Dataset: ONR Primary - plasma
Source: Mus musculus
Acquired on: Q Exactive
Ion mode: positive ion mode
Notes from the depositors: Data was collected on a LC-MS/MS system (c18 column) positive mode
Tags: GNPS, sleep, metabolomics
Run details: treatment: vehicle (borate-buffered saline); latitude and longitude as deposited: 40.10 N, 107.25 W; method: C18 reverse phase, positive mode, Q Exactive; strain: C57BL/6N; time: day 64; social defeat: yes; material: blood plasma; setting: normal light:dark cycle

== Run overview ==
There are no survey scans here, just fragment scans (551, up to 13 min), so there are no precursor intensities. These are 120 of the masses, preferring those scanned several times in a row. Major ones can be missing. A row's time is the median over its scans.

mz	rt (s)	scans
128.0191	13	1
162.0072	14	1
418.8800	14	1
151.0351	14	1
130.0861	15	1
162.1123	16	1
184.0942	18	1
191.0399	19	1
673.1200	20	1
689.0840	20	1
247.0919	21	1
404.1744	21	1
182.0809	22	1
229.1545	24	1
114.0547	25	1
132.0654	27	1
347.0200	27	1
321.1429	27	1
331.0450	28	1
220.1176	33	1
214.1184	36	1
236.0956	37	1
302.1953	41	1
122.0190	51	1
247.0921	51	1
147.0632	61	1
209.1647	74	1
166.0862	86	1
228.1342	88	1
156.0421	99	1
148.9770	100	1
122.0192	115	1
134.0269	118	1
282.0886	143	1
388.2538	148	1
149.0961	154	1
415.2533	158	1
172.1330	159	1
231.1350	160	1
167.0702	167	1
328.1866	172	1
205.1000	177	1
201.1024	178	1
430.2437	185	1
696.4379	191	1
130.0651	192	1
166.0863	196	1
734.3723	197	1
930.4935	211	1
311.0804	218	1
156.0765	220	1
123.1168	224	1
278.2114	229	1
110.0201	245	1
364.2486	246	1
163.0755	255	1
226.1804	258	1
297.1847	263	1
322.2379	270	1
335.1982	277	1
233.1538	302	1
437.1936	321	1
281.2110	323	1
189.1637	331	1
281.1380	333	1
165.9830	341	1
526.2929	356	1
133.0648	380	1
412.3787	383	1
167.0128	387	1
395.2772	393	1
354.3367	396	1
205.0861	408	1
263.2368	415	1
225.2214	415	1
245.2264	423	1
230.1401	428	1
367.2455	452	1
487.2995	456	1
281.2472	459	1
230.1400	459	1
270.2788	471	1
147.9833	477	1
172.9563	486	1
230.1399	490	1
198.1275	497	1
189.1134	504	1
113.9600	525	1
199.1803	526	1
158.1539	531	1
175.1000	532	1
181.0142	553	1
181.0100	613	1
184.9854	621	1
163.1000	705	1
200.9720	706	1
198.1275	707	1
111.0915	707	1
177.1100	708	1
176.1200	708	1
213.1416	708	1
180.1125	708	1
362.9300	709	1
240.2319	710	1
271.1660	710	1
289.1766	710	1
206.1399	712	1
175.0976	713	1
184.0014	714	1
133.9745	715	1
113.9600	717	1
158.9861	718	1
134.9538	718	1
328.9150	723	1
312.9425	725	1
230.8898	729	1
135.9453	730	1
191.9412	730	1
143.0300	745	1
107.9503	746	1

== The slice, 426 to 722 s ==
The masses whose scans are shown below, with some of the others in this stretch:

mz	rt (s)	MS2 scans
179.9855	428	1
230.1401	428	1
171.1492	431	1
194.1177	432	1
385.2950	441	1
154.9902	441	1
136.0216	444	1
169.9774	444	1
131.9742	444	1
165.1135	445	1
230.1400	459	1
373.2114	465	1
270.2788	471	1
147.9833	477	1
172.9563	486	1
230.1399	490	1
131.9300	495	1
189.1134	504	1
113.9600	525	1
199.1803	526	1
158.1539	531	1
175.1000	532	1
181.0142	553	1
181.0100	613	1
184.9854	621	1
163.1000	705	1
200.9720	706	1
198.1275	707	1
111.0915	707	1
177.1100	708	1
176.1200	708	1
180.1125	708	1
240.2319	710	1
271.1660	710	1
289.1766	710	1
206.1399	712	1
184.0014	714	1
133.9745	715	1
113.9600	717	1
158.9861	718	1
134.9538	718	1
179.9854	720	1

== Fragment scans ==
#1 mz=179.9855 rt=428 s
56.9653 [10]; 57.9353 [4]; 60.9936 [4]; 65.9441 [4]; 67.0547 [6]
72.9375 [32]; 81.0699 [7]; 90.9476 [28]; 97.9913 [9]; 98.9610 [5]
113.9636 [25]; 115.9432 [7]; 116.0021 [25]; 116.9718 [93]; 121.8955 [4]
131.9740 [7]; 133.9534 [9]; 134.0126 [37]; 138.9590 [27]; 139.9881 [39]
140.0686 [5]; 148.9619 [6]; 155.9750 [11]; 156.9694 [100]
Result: Likely iron adduct ion: FeC5H6N3O+. Confidence 0.94.

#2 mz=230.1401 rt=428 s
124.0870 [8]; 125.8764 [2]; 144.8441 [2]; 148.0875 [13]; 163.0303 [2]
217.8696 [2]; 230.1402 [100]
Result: The ion is C12H16N5+. This scan alone may not settle the call. Confidence 0.98.
Peak assignments: 124.0870 C6H10N3+ | 148.0875 C8H10N3+ (C4H6N2 lost) | 230.1402 C12H16N5+ precursor

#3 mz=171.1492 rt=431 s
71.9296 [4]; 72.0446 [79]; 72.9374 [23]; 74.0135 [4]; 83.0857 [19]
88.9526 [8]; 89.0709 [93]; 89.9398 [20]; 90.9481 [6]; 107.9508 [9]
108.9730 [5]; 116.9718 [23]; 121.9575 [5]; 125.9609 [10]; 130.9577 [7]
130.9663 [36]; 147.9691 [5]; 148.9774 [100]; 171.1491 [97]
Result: Best ion formula, uncertain: C9H19N2O+.

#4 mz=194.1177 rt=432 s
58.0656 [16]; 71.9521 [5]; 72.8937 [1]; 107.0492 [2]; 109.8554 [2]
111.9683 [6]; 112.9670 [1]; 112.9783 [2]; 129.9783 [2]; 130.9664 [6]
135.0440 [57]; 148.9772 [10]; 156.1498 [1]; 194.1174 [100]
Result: The ion is C11H16NO2+. This scan alone may not settle the call. Confidence 0.97.
Candidates for C11H16NO2 [M]+, with the chance of each: 0.47 (4-carboxyphenyl)methyl-trimethylazanium, C[N+](C)(C)Cc1ccc(C(=O)O)cc1 | 0.53 other
Peak assignments: 58.0656 C3H8N+ | 135.0440 C8H7O2+ (C3H9N lost) | 194.1174 C11H16NO2+ precursor

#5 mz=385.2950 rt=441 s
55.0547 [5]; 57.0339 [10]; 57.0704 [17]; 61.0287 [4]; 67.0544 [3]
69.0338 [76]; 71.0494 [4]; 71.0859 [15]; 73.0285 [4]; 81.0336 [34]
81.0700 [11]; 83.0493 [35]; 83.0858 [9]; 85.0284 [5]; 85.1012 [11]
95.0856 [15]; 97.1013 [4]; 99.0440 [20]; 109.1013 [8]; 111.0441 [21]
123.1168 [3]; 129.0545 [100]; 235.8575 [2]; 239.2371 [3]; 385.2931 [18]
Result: Tentatively Span 40, CCCCCCCCCCCCCCCC(=O)OCC(O)C1OCC(O)C1O or a related isomer (C22H42O6, [M+H-H2O]+). Confidence 0.64. Likely class: Fatty Acyls.
Peak assignments: 55.0547 C4H7+ | 57.0339 C3H5O+ | 57.0704 C4H9+ | 61.0287 C2H5O2+ | 69.0338 C4H5O+ | 71.0494 C4H7O+ | 71.0859 C5H11+ | 73.0285 C3H5O2+ | 81.0336 C5H5O+ | 81.0700 C6H9+ | 83.0493 C5H7O+ | 83.0858 C6H11+ | 85.0284 C4H5O2+ | 85.1012 C6H13+ | 95.0856 C7H11+ | 97.1013 C7H13+ | 99.0440 C5H7O2+ | 109.1013 C8H13+ | 111.0441 C6H7O2+ | 129.0545 C6H9O3+ | 385.2931 C22H41O5+ precursor

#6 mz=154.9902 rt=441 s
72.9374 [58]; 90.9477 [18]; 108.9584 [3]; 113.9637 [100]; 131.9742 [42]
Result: Likely inorganic or metal-containing ion. Confidence 0.80.

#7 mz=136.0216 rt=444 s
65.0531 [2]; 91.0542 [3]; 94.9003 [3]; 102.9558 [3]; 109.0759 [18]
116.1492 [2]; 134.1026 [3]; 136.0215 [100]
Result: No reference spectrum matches. Formula: undetermined.

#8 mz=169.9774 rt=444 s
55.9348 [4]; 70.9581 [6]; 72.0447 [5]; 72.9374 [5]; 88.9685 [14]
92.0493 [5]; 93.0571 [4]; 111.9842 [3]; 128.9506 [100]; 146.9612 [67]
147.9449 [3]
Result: Likely inorganic or metal-containing ion. Confidence 0.80.

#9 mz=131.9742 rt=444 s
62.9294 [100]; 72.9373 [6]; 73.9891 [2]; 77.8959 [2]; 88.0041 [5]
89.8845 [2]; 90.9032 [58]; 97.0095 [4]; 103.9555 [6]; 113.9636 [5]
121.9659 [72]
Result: Likely inorganic or metal-containing ion. Confidence 0.80.

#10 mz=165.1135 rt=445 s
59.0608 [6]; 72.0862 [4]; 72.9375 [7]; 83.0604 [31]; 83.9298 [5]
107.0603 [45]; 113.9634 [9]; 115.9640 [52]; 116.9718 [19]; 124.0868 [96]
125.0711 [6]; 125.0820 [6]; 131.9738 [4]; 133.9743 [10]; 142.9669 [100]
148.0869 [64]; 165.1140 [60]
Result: Best ion formula, uncertain: C8H13N4+. Confidence 0.80.
Peak assignments: 59.0608 C2H7N2+ | 83.0604 C4H7N2+ (C4H6N2 lost) | 107.0603 C6H7N2+ (C2H6N2 lost) | 124.0868 C6H10N3+ (C2H3N lost) | 125.0820 C5H9N4+ (C3H4 lost) | 148.0869 C8H10N3+ (NH3 lost) | 165.1140 C8H13N4+ precursor

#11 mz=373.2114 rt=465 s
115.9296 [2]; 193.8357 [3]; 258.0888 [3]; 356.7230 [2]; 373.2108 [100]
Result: Best ion formula, uncertain: C21H29N2O4+.

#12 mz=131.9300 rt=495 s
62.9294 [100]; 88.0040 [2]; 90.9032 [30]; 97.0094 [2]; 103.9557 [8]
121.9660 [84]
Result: Likely inorganic or metal-containing ion. Confidence 0.80.

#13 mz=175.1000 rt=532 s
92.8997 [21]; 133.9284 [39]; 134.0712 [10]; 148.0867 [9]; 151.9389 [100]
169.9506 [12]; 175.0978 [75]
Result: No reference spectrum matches. Formula: undetermined.

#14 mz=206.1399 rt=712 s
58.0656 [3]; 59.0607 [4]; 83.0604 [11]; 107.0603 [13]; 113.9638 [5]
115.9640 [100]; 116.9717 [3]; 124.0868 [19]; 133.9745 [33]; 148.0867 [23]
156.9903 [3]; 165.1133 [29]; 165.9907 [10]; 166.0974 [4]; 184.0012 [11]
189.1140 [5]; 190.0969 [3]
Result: The ion is C10H16N5+. Much of the strong signal is not assigned to this ion.

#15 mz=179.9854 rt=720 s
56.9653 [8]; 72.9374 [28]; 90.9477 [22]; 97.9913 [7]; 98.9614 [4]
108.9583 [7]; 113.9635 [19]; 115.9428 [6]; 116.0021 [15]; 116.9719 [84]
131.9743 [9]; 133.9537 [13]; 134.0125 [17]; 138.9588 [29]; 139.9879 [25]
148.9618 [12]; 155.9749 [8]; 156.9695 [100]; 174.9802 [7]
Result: Likely iron adduct ion: FeC5H6N3O+. Confidence 0.94.

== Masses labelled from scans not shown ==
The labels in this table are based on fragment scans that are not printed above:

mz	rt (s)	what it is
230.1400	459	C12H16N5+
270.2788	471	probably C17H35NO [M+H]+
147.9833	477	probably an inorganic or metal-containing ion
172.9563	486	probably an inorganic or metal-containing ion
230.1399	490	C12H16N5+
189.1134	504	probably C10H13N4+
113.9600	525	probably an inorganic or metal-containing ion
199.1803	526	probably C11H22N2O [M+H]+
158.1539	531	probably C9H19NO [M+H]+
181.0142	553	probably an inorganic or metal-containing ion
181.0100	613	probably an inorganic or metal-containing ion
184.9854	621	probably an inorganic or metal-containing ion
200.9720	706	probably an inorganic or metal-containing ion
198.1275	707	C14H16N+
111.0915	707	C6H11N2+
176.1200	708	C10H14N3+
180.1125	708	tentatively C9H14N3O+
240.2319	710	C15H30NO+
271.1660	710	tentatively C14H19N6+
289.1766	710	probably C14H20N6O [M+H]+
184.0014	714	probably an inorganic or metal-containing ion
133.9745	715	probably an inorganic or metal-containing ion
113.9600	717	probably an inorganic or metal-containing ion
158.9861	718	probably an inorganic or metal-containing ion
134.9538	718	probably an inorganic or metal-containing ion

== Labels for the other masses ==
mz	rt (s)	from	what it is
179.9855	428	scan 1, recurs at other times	probably an iron adduct ion (perhaps background, or a peak's tail)
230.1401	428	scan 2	probably C12H16N5+
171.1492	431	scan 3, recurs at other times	tentatively C9H19N2O+ (perhaps background, or a peak's tail)
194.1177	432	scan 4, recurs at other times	probably C11H16NO2+ (perhaps background, or a peak's tail)
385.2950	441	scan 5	tentatively Span 40 or an isomer, C22H42O6 [M+H-H2O]+, usually a lab contaminant
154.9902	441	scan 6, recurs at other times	probably an inorganic or metal-containing ion (perhaps background, or a peak's tail)
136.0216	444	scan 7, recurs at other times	unlabelled (perhaps background, or a peak's tail)
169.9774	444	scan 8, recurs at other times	probably an inorganic or metal-containing ion (perhaps background, or a peak's tail)
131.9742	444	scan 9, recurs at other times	probably an inorganic or metal-containing ion (perhaps background, or a peak's tail)
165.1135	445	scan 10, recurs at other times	tentatively C8H13N4+ (perhaps background, or a peak's tail)
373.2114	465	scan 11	tentatively C21H29N2O4+
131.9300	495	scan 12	probably an inorganic or metal-containing ion
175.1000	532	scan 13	unlabelled
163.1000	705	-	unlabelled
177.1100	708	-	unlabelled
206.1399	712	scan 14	probably C10H16N5+ (the spectrum may be mixed)
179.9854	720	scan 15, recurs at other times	probably an iron adduct ion (perhaps background, or a peak's tail)